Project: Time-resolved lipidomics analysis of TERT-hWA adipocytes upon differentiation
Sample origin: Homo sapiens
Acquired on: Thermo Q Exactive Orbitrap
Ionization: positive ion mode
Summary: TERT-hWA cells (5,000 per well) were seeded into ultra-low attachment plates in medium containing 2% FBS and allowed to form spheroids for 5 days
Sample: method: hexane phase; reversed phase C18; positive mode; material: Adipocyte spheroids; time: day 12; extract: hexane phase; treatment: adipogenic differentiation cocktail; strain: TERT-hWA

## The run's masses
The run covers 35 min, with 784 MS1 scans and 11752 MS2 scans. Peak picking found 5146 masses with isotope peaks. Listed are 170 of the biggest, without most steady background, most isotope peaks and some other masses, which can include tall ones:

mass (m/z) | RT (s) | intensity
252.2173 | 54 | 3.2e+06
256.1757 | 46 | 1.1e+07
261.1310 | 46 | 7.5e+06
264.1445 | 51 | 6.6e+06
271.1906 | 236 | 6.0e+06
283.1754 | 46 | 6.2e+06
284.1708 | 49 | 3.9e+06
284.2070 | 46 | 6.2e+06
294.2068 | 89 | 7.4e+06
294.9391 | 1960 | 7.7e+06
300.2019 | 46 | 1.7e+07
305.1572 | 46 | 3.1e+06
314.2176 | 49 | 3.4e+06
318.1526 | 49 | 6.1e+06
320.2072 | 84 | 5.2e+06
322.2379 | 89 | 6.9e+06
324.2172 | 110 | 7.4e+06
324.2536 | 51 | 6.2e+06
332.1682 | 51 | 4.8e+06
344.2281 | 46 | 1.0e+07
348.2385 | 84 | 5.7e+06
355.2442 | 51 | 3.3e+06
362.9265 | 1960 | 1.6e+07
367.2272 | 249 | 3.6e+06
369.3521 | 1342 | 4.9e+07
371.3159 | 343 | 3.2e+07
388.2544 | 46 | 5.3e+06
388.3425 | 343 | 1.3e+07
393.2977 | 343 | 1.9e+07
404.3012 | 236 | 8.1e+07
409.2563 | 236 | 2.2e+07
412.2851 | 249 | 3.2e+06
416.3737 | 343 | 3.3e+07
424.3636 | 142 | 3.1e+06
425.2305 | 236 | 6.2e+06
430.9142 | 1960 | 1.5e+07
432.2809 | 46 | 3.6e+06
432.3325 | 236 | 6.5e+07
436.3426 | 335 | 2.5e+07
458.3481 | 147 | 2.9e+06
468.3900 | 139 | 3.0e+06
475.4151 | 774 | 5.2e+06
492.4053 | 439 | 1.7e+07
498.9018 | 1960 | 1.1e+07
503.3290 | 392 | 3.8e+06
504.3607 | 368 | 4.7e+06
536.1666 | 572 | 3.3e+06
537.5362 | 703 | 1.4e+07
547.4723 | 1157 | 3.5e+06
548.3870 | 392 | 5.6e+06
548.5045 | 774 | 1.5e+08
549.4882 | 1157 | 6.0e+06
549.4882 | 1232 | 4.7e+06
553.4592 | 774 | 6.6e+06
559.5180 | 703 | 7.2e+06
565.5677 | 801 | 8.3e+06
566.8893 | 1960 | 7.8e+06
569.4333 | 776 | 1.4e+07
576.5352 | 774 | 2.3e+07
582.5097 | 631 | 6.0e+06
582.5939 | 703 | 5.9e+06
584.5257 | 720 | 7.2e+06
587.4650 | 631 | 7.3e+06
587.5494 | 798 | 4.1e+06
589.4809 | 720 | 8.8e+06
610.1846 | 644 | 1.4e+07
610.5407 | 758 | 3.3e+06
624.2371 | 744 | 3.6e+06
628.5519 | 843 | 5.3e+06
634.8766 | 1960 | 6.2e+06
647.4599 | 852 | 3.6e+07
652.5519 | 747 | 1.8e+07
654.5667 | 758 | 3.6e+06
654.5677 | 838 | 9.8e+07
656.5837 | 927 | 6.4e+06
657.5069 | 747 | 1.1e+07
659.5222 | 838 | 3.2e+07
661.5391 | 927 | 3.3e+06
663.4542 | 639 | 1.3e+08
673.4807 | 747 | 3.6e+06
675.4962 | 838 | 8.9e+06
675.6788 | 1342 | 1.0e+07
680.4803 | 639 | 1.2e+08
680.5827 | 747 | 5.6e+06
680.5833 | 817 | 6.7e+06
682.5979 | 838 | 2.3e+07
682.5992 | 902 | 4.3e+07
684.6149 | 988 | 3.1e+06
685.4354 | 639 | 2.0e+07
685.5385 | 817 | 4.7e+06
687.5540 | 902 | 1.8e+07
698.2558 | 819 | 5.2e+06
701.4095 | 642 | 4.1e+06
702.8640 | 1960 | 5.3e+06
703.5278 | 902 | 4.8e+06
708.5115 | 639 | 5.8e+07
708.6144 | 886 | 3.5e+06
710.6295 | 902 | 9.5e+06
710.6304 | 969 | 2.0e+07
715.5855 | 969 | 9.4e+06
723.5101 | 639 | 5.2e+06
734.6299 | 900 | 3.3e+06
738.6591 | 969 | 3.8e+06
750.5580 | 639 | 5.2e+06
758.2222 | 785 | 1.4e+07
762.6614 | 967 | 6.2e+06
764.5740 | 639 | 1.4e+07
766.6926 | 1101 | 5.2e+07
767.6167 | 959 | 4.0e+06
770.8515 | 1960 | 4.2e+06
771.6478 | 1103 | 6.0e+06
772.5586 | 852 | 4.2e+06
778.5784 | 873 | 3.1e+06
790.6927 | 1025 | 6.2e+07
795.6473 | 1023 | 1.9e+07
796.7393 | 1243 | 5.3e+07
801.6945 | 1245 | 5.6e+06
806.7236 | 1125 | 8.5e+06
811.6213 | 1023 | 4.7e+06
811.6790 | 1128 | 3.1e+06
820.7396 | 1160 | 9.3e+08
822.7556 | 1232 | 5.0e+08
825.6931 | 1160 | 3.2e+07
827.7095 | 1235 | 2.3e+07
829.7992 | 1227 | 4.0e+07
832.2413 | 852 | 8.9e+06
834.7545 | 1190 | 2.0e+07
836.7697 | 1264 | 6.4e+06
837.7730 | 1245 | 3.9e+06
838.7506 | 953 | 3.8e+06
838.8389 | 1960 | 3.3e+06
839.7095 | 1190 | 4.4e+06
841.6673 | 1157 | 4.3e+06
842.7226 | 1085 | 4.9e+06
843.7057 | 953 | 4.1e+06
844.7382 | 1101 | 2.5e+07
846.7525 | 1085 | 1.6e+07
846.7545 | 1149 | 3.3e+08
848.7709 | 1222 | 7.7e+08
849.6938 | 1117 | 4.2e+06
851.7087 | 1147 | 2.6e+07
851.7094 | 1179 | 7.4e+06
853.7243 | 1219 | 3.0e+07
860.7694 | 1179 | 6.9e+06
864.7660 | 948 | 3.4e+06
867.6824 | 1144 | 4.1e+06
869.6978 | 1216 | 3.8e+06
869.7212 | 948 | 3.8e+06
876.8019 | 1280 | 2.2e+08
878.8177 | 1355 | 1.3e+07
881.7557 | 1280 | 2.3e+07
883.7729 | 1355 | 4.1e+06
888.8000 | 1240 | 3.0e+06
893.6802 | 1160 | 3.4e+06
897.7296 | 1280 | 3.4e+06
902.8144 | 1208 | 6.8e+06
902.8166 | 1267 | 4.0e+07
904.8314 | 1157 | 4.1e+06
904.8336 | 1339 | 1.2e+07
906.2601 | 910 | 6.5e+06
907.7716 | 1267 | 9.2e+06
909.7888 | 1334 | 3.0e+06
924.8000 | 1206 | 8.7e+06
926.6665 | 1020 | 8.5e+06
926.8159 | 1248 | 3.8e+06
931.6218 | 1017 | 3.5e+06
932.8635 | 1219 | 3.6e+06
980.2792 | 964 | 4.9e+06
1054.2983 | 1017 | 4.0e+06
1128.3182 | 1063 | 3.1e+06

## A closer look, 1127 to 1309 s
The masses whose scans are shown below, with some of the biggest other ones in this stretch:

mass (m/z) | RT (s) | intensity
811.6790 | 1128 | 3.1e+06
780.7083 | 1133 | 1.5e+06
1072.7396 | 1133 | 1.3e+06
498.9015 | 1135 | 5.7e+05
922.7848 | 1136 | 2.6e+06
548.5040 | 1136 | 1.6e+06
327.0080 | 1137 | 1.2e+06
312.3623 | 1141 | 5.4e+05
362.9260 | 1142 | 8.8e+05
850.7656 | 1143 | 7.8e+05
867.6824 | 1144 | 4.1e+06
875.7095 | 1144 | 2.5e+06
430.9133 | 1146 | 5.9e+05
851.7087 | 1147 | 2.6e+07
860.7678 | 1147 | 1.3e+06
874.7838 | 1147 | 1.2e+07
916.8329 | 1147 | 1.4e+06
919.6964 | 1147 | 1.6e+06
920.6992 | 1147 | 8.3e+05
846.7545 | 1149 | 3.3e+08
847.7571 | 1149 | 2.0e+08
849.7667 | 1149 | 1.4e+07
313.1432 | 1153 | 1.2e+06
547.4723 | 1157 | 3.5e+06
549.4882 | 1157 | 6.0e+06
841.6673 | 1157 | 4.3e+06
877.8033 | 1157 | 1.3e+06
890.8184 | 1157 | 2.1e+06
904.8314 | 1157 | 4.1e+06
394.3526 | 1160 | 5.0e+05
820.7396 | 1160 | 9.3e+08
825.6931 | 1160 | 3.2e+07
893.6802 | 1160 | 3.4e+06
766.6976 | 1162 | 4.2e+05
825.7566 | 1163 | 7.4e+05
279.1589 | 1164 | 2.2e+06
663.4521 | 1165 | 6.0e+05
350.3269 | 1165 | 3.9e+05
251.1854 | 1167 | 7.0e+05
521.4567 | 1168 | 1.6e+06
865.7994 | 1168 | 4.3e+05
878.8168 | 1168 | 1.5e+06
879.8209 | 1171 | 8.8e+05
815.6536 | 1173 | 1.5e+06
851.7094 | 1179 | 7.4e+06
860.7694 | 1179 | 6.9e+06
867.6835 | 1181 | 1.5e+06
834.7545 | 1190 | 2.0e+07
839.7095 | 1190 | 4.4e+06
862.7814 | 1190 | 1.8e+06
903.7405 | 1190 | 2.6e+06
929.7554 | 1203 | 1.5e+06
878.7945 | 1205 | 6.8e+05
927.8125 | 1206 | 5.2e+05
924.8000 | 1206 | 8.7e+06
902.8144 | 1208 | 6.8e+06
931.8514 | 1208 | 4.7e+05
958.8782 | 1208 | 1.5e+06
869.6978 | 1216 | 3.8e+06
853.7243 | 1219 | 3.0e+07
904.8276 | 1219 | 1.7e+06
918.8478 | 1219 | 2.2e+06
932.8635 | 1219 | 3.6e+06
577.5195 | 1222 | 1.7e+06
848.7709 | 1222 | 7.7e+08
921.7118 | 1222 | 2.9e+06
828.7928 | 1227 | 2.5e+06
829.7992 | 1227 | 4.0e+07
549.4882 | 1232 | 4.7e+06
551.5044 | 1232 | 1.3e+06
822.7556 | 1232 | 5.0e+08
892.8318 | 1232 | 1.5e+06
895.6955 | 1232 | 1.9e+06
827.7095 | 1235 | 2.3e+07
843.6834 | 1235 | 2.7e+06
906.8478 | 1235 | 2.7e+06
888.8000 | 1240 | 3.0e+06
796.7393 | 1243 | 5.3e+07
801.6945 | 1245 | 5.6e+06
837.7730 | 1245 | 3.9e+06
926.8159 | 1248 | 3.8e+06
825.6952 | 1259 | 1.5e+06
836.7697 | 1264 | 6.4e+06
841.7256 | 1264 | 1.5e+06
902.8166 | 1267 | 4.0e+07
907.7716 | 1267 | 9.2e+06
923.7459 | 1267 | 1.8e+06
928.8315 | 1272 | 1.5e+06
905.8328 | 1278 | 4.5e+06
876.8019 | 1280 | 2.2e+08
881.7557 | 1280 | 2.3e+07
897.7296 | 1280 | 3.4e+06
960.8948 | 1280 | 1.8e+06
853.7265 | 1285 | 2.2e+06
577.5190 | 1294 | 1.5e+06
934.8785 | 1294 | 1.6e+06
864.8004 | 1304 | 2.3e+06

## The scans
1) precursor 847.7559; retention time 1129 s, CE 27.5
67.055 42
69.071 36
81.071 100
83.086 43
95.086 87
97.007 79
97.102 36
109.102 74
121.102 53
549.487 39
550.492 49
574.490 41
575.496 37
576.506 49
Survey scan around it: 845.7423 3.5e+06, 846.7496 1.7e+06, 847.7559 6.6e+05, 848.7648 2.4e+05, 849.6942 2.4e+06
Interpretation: Ion formula probably C53H100NO6+. Likely class: Glycerolipids. The selected precursor is its M+1 isotope peak.

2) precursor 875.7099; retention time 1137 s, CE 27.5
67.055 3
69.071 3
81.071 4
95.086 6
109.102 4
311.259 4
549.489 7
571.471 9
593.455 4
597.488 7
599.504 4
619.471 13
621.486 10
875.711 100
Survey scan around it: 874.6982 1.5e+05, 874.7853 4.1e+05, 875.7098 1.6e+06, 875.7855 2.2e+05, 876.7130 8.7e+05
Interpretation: Likely formula C55H96O6 ([M+Na]+, ion C55H96NaO6+). A better scan would help confirm this.
Fragment ions: 875.711 = C55H96NaO6+ precursor | 621.486 = C39H66NaO4+ | 619.471 = C39H64NaO4+ | 593.455 = C37H62NaO4+ | 571.471 = C35H64NaO4+ | 311.259 = C19H35O3+ | 109.102 = C8H13+ | 95.086 = C7H11+ | 81.071 = C6H9+ | 69.071 = C5H9+ | 67.055 = C5H7+

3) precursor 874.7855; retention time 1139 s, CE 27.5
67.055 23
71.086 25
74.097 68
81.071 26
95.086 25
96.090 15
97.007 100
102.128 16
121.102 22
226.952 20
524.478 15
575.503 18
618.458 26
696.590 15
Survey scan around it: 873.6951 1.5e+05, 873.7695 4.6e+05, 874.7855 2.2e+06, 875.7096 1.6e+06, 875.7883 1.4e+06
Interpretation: Ion formula probably C55H104NO6+.

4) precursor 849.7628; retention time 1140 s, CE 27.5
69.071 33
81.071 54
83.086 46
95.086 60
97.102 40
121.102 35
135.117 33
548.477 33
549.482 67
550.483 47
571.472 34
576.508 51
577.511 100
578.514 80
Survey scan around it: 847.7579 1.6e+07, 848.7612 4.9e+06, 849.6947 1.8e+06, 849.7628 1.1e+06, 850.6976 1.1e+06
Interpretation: Ion formula probably C52H101N2O6+. This ion alone may not settle the call. The spectrum may be mixed.
Fragment ions: 577.511 = C36H67NO4+• | 571.472 = C32H63N2O6+ | 135.117 = C10H15+ | 121.102 = C9H13+ | 97.102 = C7H13+ | 95.086 = C7H11+ | 83.086 = C6H11+ | 81.071 = C6H9+ | 69.071 = C5H9+

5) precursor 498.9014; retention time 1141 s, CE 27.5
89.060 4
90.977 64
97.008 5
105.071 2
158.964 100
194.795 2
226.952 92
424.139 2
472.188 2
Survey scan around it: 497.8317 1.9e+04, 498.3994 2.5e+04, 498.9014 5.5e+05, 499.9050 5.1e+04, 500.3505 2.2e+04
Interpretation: Reads as salt cluster ion.

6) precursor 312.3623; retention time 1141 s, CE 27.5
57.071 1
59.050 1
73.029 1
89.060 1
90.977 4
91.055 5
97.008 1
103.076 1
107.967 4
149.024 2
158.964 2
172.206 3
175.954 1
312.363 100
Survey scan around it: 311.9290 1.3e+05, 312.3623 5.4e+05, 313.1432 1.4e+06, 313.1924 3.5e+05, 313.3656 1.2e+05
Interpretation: Ion formula probably C21H46N+. This spectrum alone may not be enough to confirm it.

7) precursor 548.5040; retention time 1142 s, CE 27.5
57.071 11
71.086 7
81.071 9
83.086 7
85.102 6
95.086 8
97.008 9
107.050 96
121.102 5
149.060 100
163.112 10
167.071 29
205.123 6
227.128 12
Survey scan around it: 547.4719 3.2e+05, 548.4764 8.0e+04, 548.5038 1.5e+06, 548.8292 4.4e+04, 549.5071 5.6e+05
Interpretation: [M+NH4]+ of C35H62O3; probably Irganox 1076, CCCCCCCCCCCCCCCCCCOC(=O)CCc1cc(C(C)(C)C)c(O)c(C(C)(C)C)c1 or a near isomer.
Fragment ions: 205.123 = C13H17O2+ | 167.071 = C9H11O3+ | 163.112 = C11H15O+ | 149.060 = C9H9O2+ | 121.102 = C9H13+ | 107.050 = C7H7O+ | 95.086 = C7H11+ | 85.102 = C6H13+ | 83.086 = C6H11+ | 81.071 = C6H9+ | 71.086 = C5H11+ | 57.071 = C4H9+

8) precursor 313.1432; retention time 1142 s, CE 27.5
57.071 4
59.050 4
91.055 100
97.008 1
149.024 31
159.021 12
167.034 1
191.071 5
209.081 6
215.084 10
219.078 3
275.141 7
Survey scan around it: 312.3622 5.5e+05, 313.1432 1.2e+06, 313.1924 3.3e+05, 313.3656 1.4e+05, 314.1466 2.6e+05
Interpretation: [M+H]+ of C19H20O4; probably Benzyl butyl phthalate, CCCCOC(=O)c1ccccc1C(=O)OCc1ccccc1 or a near isomer.
Fragment ions: 209.081 = C11H13O4+ | 191.071 = C11H11O3+ | 149.024 = C8H5O3+ | 91.055 = C7H7+

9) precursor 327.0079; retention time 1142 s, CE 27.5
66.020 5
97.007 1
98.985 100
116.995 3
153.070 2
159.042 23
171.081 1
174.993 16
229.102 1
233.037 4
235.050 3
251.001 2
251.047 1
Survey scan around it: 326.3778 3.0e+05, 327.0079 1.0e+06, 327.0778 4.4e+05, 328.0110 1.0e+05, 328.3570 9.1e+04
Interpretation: Ion formula probably C9H19Cl3O4P+.

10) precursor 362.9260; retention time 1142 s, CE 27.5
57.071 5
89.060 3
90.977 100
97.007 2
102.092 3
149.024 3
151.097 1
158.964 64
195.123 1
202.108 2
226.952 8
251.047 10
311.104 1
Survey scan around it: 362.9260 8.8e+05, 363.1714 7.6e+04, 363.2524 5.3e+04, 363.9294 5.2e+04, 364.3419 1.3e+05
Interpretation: Reads as salt cluster ion.

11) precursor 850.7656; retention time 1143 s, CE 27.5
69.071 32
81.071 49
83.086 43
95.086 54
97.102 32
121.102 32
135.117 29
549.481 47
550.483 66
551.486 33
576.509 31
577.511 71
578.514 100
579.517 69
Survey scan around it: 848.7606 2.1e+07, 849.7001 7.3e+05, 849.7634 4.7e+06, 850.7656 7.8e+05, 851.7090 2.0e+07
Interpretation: By mass alone: 135.117 C10H15+, 121.102 C9H13+, 97.102 C7H13+, 95.086 C7H11+, 83.086 C6H11+, 81.071 C6H9+, 69.071 C5H9+.

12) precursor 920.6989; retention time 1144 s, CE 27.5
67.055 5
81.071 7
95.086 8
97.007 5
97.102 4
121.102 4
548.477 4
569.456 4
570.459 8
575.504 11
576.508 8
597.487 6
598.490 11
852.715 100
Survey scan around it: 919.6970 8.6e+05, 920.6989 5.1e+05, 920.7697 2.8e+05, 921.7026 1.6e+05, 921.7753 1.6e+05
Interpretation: By mass alone: 95.086 C7H11+, 81.071 C6H9+.

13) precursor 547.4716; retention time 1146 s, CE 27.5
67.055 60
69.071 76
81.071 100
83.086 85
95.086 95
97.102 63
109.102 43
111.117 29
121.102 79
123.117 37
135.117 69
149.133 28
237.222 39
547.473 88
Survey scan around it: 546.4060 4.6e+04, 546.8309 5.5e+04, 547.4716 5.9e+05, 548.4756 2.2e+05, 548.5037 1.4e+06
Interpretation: Ion formula probably C35H63O4+.
Fragment ions: 547.473 = C35H63O4+ precursor | 237.222 = C16H29O+ | 149.133 = C11H17+ | 135.117 = C10H15+ | 123.117 = C9H15+ | 121.102 = C9H13+ | 111.117 = C8H15+ | 109.102 = C8H13+ | 97.102 = C7H13+ | 95.086 = C7H11+ | 83.086 = C6H11+ | 81.071 = C6H9+ | 69.071 = C5H9+ | 67.055 = C5H7+

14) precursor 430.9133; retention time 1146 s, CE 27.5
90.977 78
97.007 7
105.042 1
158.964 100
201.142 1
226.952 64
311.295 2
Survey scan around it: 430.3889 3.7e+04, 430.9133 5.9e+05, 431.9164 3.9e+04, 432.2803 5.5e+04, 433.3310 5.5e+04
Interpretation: Reads as salt cluster ion.

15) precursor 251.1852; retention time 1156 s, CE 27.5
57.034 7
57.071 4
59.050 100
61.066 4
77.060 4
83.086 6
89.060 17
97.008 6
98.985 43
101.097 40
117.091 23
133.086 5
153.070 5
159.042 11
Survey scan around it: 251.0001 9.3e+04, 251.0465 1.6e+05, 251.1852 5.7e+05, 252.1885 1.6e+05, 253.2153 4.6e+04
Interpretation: Likely formula C12H26O5 ([M+H]+, ion C12H27O5+).
Fragment ions: 133.086 = C6H13O3+ | 117.091 = C6H13O2+ | 101.097 = C6H13O+ | 89.060 = C4H9O2+ | 83.086 = C6H11+ | 77.060 = C3H9O2+ | 61.066 = C3H9O+ | 59.050 = C3H7O+ | 57.071 = C4H9+ | 57.034 = C3H5O+
Ranked candidates for C12H26O5 [M+H]+: Tetrapropylene glycol, CC(O)COC(C)COC(C)COC(C)CO (0.31) | 1-[2-[2-(2-hydroxypropoxy)propoxy]propoxy]propan-2-ol, CC(O)COCC(C)OCC(C)OCC(C)O (0.06) | 3-[3-[3-(3-hydroxypropoxy)propoxy]propoxy]propan-1-ol, OCCCOCCCOCCCOCCCO (0.05) | CC(O)COC(C)COCC(C)OCC(C)O (0.03) | none of these (0.55)

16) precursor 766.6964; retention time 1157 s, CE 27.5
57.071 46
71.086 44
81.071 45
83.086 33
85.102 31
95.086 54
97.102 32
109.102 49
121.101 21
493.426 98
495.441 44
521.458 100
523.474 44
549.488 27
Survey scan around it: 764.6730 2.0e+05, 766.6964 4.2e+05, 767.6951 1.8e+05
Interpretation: Level 3: TG 44:1 | C47H88O6 | [M+NH4]+.
Fragment ions: 523.474 = C33H63O4+ | 521.458 = C33H61O4+ | 495.441 = C31H59O4+ | 493.426 = C31H57O4+ | 121.101 = C9H13+ | 109.102 = C8H13+ | 97.102 = C7H13+ | 95.086 = C7H11+ | 85.102 = C6H13+ | 83.086 = C6H11+ | 81.071 = C6H9+ | 71.086 = C5H11+ | 57.071 = C4H9+

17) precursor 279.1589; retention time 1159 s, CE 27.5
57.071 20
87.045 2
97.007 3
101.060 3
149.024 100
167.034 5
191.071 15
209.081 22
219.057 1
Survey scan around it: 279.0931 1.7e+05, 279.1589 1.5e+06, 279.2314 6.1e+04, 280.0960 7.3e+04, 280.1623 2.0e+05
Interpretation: Likely formula C16H22O4 ([M+H]+, ion C16H23O4+).
Fragment ions: 209.081 = C11H13O4+ | 191.071 = C11H11O3+ | 167.034 = C8H7O4+ | 149.024 = C8H5O3+ | 57.071 = C4H9+
Ranked candidates for C16H22O4 [M+H]+: 2-O-pentan-2-yl 1-O-propyl benzene-1,2-dicarboxylate, CCCOC(=O)c1ccccc1C(=O)OC(C)CCC (0.06) | Dibutyl phthalate, CCCCOC(=O)c1ccccc1C(=O)OCCCC (0.04) | Diisobutyl phthalate, CC(C)COC(=O)c1ccccc1C(=O)OCC(C)C (0.03) | none of these (0.87)

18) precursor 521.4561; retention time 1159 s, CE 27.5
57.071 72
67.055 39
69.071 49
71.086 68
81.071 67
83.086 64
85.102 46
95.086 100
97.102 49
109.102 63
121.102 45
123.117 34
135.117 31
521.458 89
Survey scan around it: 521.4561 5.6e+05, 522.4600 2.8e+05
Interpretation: Likely formula C33H62O5 ([M+H-H2O]+, ion C33H61O4+). Likely class: Glycerolipids.
Fragment ions: 521.458 = C33H61O4+ precursor | 135.117 = C10H15+ | 123.117 = C9H15+ | 121.102 = C9H13+ | 109.102 = C8H13+ | 97.102 = C7H13+ | 95.086 = C7H11+ | 85.102 = C6H13+ | 83.086 = C6H11+ | 81.071 = C6H9+ | 71.086 = C5H11+ | 69.071 = C5H9+ | 67.055 = C5H7+ | 57.071 = C4H9+

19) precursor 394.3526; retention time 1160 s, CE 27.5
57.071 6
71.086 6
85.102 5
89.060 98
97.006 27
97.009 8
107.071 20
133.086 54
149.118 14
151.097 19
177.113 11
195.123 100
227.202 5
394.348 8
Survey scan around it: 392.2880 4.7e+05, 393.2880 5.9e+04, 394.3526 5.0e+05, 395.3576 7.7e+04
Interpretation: Likely formula C21H44O5 ([M+NH4]+, ion C21H48NO5+). Likely class: Organooxygen compounds.
Fragment ions: 195.123 = C8H19O5+ | 151.097 = C6H15O4+ | 149.118 = C7H17O3+ | 107.071 = C4H11O3+ | 85.102 = C6H13+ | 71.086 = C5H11+ | 57.071 = C4H9+
Ranked candidates for C21H44O5 [M+NH4]+: 2-[2-[2-(2-tridecoxyethoxy)ethoxy]ethoxy]ethanol, CCCCCCCCCCCCCOCCOCCOCCOCCO (0.13) | 2-[2-[2-(2-tridecan-7-yloxyethoxy)ethoxy]ethoxy]ethanol, CCCCCCC(CCCCCC)OCCOCCOCCOCCO (0.06) | CCCCCCCCCCCC(C)OCCOCCOCCOCCO (in silico) (0.04) | none of these (0.77)

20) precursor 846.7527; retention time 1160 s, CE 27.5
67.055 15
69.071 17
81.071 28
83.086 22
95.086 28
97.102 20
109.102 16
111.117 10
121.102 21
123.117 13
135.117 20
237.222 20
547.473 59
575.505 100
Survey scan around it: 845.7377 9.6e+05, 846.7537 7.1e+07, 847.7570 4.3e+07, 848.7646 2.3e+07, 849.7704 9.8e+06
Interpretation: Lipid: TG 50:3 (C53H96O6, [M+NH4]+).
Fragment ions: 575.505 = C37H67O4+ | 547.473 = C35H63O4+ | 237.222 = C16H29O+ | 135.117 = C10H15+ | 123.117 = C9H15+ | 121.102 = C9H13+ | 111.117 = C8H15+ | 109.102 = C8H13+ | 97.102 = C7H13+ | 95.086 = C7H11+ | 83.086 = C6H11+ | 81.071 = C6H9+ | 69.071 = C5H9+ | 67.055 = C5H7+

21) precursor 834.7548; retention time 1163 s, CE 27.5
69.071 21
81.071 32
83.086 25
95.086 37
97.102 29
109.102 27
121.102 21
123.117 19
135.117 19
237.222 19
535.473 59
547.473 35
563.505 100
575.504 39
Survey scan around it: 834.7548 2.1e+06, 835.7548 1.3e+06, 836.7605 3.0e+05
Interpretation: Lipid: TG 49:2 (C52H96O6, [M+NH4]+).
Fragment ions: 575.504 = C37H67O4+ | 563.505 = C36H67O4+ | 547.473 = C35H63O4+ | 535.473 = C34H63O4+ | 237.222 = C16H29O+ | 135.117 = C10H15+ | 123.117 = C9H15+ | 121.102 = C9H13+ | 109.102 = C8H13+ | 97.102 = C7H13+ | 95.086 = C7H11+ | 83.086 = C6H11+ | 81.071 = C6H9+ | 69.071 = C5H9+

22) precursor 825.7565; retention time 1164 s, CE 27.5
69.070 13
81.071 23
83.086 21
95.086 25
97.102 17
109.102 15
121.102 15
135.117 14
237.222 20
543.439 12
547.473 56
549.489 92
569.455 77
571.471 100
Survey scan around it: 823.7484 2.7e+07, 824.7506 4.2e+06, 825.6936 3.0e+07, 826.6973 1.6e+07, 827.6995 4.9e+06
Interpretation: By mass alone: 135.117 C10H15+, 121.102 C9H13+, 109.102 C8H13+, 97.102 C7H13+, 95.086 C7H11+, 83.086 C6H11+, 81.071 C6H9+, 69.070 C5H9+. The spectrum may be mixed.

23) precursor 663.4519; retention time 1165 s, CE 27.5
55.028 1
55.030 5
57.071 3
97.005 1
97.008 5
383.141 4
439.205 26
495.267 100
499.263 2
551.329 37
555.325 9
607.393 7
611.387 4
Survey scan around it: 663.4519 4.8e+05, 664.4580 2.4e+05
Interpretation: Tris(2,4-di-tert-butylphenyl)phosphate, C42H63O4P, [M+H]+, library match (level 2). SMILES CC(C)(C)c1ccc(OP(=O)(Oc2ccc(C(C)(C)C)cc2C(C)(C)C)Oc2ccc(C(C)(C)C)cc2C(C)(C)C)c(C(C)(C)C)c1. (Organic phosphoric acids and derivatives).
Fragment ions: 607.393 = C38H56O4P+ | 551.329 = C34H48O4P+ | 495.267 = C30H40O4P+ | 439.205 = C26H32O4P+ | 383.141 = C22H24O4P+

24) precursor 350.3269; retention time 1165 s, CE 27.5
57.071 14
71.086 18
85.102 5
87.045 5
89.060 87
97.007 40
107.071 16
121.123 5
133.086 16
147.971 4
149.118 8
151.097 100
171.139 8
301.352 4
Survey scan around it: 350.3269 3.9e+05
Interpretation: Likely formula C19H40O4 ([M+NH4]+, ion C19H44NO4+). Likely class: Organooxygen compounds.
Fragment ions: 171.139 = C10H19O2+ | 151.097 = C6H15O4+ | 149.118 = C7H17O3+ | 107.071 = C4H11O3+ | 87.045 = C4H7O2+ | 85.102 = C6H13+ | 71.086 = C5H11+ | 57.071 = C4H9+
Ranked candidates for C19H40O4 [M+NH4]+: 2-[2-(2-tridecoxyethoxy)ethoxy]ethanol, CCCCCCCCCCCCCOCCOCCOCCO (0.49) | 2-[2-(2-tridecan-2-yloxyethoxy)ethoxy]ethanol, CCCCCCCCCCCC(C)OCCOCCOCCO (0.05) | none of these (0.46)

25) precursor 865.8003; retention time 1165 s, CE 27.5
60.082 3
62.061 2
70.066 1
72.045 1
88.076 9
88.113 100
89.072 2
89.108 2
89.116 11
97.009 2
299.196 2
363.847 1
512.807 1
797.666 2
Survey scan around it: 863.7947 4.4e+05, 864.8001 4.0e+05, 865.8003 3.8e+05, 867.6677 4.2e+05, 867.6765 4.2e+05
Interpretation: By mass alone: 88.113 C5H14N+, 88.076 C4H10NO+.

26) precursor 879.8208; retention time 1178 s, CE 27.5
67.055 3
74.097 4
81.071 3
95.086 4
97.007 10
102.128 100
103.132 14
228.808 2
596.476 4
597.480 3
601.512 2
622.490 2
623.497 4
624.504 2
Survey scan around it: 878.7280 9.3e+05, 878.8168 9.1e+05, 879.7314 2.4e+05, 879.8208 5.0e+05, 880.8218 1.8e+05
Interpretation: The ion is C55H108NO6+. Likely class: Glycerolipids. The selected precursor is its M+1 isotope peak.

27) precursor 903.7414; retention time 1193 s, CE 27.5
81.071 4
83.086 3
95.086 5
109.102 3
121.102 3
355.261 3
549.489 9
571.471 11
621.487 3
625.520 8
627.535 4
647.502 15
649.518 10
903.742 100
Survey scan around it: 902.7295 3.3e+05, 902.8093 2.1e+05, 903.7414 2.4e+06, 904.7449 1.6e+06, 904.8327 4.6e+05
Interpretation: Ion formula probably C57H100NaO6+.
Fragment ions: 903.742 = C57H100NaO6+ precursor | 649.518 = C41H70NaO4+ | 647.502 = C41H68NaO4+ | 621.487 = C39H66NaO4+ | 571.471 = C35H64NaO4+ | 355.261 = C22H36NaO2+ | 121.102 = C9H13+ | 109.102 = C8H13+ | 95.086 = C7H11+ | 83.086 = C6H11+ | 81.071 = C6H9+

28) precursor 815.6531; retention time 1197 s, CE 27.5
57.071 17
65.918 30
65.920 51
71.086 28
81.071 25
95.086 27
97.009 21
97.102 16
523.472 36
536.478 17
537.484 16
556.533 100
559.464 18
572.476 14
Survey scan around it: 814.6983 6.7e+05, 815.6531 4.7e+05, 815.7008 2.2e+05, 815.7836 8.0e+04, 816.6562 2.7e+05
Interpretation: The ion is C49H92KO6+. This ion alone may not settle the call.

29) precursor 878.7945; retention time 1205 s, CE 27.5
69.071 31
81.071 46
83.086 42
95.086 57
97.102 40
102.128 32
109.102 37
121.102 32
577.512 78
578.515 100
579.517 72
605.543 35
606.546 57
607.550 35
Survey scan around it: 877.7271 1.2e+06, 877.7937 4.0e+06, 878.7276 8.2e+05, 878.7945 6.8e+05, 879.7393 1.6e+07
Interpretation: By mass alone: 121.102 C9H13+, 109.102 C8H13+, 102.128 C6H16N+, 97.102 C7H13+, 95.086 C7H11+, 83.086 C6H11+, 81.071 C6H9+, 69.071 C5H9+. The spectrum may be mixed.

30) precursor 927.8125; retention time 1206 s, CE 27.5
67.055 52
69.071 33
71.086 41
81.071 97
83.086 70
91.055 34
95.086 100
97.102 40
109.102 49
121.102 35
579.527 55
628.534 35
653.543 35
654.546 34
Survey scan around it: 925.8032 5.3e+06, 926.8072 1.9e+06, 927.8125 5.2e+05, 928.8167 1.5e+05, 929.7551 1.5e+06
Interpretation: Ion formula probably C58H107N2O6+. This ion alone may not settle the call.
Fragment ions: 653.543 = C42H71NO4+• | 628.534 = C40H70NO4+ | 579.527 = C39H67N2O+ | 121.102 = C9H13+ | 109.102 = C8H13+ | 97.102 = C7H13+ | 95.086 = C7H11+ | 91.055 = C7H7+ | 83.086 = C6H11+ | 81.071 = C6H9+ | 71.086 = C5H11+ | 69.071 = C5H9+ | 67.055 = C5H7+

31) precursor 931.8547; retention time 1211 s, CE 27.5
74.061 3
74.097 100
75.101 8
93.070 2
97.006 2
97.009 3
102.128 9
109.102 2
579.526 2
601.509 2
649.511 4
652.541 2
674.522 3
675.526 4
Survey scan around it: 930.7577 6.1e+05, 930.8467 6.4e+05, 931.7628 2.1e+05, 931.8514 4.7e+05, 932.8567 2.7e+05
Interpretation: By mass alone: 102.128 C6H16N+, 74.097 C4H12N+.

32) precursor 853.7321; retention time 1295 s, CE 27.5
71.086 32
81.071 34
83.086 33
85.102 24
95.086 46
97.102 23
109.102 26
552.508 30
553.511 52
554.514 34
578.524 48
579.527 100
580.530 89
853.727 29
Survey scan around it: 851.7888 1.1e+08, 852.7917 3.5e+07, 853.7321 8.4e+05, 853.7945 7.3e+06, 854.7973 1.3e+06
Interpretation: By mass alone: 109.102 C8H13+, 97.102 C7H13+, 95.086 C7H11+, 85.102 C6H13+, 83.086 C6H11+, 81.071 C6H9+, 71.086 C5H11+. The spectrum may be mixed.

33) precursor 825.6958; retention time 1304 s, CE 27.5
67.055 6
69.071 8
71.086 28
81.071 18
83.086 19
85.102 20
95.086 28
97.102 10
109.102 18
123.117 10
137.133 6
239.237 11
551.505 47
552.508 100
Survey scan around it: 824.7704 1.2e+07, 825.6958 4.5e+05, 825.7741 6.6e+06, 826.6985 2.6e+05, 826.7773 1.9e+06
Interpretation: The ion is C51H94NaO6+. Likely class: Glycerolipids. This ion alone may not settle the call. The spectrum may be mixed.
Fragment ions: 239.237 = C16H31O+ | 137.133 = C10H17+ | 123.117 = C9H15+ | 109.102 = C8H13+ | 97.102 = C7H13+ | 95.086 = C7H11+ | 85.102 = C6H13+ | 83.086 = C6H11+ | 81.071 = C6H9+ | 71.086 = C5H11+ | 69.071 = C5H9+ | 67.055 = C5H7+

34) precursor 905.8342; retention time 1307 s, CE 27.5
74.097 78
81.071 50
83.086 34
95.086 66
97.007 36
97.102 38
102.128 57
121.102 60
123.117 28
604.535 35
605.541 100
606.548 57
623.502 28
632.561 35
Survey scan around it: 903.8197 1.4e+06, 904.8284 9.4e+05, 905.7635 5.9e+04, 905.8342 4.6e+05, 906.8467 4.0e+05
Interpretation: Ion formula probably C61H109O4+. Much of the strong signal is not assigned to this ion.

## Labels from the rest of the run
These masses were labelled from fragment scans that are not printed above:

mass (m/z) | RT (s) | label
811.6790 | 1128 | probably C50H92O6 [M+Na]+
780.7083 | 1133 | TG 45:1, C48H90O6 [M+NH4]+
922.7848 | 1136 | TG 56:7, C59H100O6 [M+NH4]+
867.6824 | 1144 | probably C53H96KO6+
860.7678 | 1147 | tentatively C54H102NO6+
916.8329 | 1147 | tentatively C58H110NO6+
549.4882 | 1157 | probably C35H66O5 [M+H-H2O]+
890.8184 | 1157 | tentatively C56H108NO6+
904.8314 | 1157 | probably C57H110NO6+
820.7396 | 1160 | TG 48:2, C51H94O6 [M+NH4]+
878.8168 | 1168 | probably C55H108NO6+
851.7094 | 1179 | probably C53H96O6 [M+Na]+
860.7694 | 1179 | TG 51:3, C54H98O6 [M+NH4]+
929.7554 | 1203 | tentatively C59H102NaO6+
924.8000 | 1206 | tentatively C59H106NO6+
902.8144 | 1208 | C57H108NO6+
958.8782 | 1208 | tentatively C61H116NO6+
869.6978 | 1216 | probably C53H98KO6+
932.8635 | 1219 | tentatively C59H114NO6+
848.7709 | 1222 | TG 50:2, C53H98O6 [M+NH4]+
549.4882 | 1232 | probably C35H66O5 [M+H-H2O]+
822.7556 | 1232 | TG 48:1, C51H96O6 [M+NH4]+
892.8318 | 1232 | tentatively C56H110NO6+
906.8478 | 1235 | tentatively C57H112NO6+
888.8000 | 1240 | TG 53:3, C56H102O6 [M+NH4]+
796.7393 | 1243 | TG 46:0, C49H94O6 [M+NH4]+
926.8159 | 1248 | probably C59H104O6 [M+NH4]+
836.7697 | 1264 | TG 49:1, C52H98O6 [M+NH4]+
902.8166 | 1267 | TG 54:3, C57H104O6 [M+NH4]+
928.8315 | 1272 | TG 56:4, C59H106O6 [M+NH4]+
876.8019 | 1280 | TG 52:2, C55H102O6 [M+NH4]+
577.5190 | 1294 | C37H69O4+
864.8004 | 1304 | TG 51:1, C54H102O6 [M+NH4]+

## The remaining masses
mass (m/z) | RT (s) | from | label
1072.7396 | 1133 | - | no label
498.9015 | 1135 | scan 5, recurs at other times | probably a salt cluster ion (perhaps background, or a peak's tail)
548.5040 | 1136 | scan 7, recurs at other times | likely Irganox 1076 or an isomer, C35H62O3 [M+NH4]+, usually a lab contaminant (perhaps background, or a peak's tail)
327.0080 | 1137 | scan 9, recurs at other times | tentatively C9H19Cl3O4P+ (perhaps background, or a peak's tail)
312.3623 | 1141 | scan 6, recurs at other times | tentatively C21H46N+ (perhaps background, or a peak's tail)
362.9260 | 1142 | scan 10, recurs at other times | probably a salt cluster ion (perhaps background, or a peak's tail)
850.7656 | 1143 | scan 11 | no label
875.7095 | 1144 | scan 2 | probably C55H96O6 [M+Na]+
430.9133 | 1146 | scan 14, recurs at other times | probably a salt cluster ion (perhaps background, or a peak's tail)
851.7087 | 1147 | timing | probably [M+Na]+ of the molecule that gives 846.7545 (TG 50:3)
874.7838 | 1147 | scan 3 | tentatively C55H104NO6+
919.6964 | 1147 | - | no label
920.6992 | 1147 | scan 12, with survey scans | probably an isotope peak of 919.6964
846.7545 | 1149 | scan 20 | TG 50:3, C53H96O6 [M+NH4]+
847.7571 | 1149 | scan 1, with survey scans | probably an isotope peak of 846.7545
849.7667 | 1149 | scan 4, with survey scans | probably an isotope peak of 846.7545, and not the ion that its scan alone suggests
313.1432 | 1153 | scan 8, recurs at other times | likely Benzyl butyl phthalate or an isomer, C19H20O4 [M+H]+, usually a lab contaminant (perhaps background, or a peak's tail)
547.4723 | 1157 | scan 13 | tentatively C35H63O4+
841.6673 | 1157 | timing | probably [M+K]+ of the molecule that gives 820.7396 (TG 48:2)
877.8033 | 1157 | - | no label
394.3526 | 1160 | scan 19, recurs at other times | probably C21H44O5 [M+NH4]+ (perhaps background, or a peak's tail)
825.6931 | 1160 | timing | probably [M+Na]+ of the molecule that gives 820.7396 (TG 48:2)
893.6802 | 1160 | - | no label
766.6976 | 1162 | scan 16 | TG 44:1, C47H88O6 [M+NH4]+
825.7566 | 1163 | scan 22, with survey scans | probably an isotope peak of 820.7396
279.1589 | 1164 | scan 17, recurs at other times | probably C16H22O4 [M+H]+ (perhaps background, or a peak's tail)
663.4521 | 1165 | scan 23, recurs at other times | putatively Tris(2,4-di-tert-butylphenyl)phosphate, C42H63O4P [M+H]+, usually a lab contaminant (perhaps background, or a peak's tail)
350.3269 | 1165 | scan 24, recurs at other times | probably C19H40O4 [M+NH4]+ (perhaps background, or a peak's tail)
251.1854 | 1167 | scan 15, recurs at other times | probably C12H26O5 [M+H]+ (perhaps background, or a peak's tail)
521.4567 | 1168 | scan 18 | probably C33H62O5 [M+H-H2O]+
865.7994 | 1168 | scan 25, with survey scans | probably an isotope peak of 864.8021
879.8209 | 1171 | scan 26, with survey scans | probably an isotope peak of 878.8168
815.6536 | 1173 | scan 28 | probably C49H92KO6+
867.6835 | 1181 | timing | probably [M+K]+ of the molecule that gives 851.7094 (C53H96O6)
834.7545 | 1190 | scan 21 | TG 49:2, C52H96O6 [M+NH4]+
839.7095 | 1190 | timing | probably [M+Na]+ of the molecule that gives 834.7545 (TG 49:2)
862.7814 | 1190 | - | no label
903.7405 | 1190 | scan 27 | tentatively C57H100NaO6+
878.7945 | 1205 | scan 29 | no label
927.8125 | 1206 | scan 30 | tentatively C58H107N2O6+
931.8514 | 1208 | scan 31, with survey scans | probably an isotope peak of 930.8475
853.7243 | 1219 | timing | probably [M+Na]+ of the molecule that gives 848.7709 (TG 50:2)
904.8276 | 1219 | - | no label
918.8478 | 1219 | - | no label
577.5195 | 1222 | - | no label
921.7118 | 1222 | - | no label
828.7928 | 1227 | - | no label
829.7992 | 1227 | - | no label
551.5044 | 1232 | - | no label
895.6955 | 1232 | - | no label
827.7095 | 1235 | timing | probably [M+Na]+ of the molecule that gives 822.7556 (TG 48:1)
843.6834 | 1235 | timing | probably [M+K]+ of the molecule that gives 822.7556 (TG 48:1)
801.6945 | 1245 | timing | probably [M+Na]+ of the molecule that gives 796.7393 (TG 46:0)
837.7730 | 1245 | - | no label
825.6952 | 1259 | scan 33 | probably C51H94NaO6+ (the spectrum may be mixed)
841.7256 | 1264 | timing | probably [M+Na]+ of the molecule that gives 836.7697 (TG 49:1)
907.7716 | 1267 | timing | probably [M+Na]+ of the molecule that gives 902.8166 (TG 54:3)
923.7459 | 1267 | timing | probably [M+K]+ of the molecule that gives 902.8166 (TG 54:3)
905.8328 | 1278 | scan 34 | tentatively C61H109O4+ (the spectrum may be mixed)
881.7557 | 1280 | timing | probably [M+Na]+ of the molecule that gives 876.8019 (TG 52:2)
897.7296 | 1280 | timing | probably [M+K]+ of the molecule that gives 876.8019 (TG 52:2)
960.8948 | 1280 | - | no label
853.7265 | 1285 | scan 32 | no label
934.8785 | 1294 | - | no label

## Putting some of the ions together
- At 1149 s, 2 masses probably come from one molecule, TG 50:3 (C53H96O6): 846.7545 [M+NH4]+ and 851.7087 [M+Na]+.
- At 1160 s, 3 masses probably come from one molecule, TG 48:2 (C51H94O6): 820.7396 [M+NH4]+, 825.6931 [M+Na]+ and 841.6673 [M+K]+.
- At 1179 s, 2 masses probably come from one molecule, C53H96O6: 851.7094 [M+Na]+ and 867.6835 [M+K]+.
- At 1190 s, 2 masses probably come from one molecule, TG 49:2 (C52H96O6): 834.7545 [M+NH4]+ and 839.7095 [M+Na]+.
- At 1222 s, 2 masses probably come from one molecule, TG 50:2 (C53H98O6): 848.7709 [M+NH4]+ and 853.7243 [M+Na]+.
- At 1232 s, 3 masses probably come from one molecule, TG 48:1 (C51H96O6): 822.7556 [M+NH4]+, 827.7095 [M+Na]+ and 843.6834 [M+K]+.
- At 1243 s, 2 masses probably come from one molecule, TG 46:0 (C49H94O6): 796.7393 [M+NH4]+ and 801.6945 [M+Na]+.
- At 1264 s, 2 masses probably come from one molecule, TG 49:1 (C52H98O6): 836.7697 [M+NH4]+ and 841.7256 [M+Na]+.
- At 1267 s, 3 masses probably come from one molecule, TG 54:3 (C57H104O6): 902.8166 [M+NH4]+, 907.7716 [M+Na]+ and 923.7459 [M+K]+.
- At 1280 s, 3 masses probably come from one molecule, TG 52:2 (C55H102O6): 876.8019 [M+NH4]+, 881.7557 [M+Na]+ and 897.7296 [M+K]+.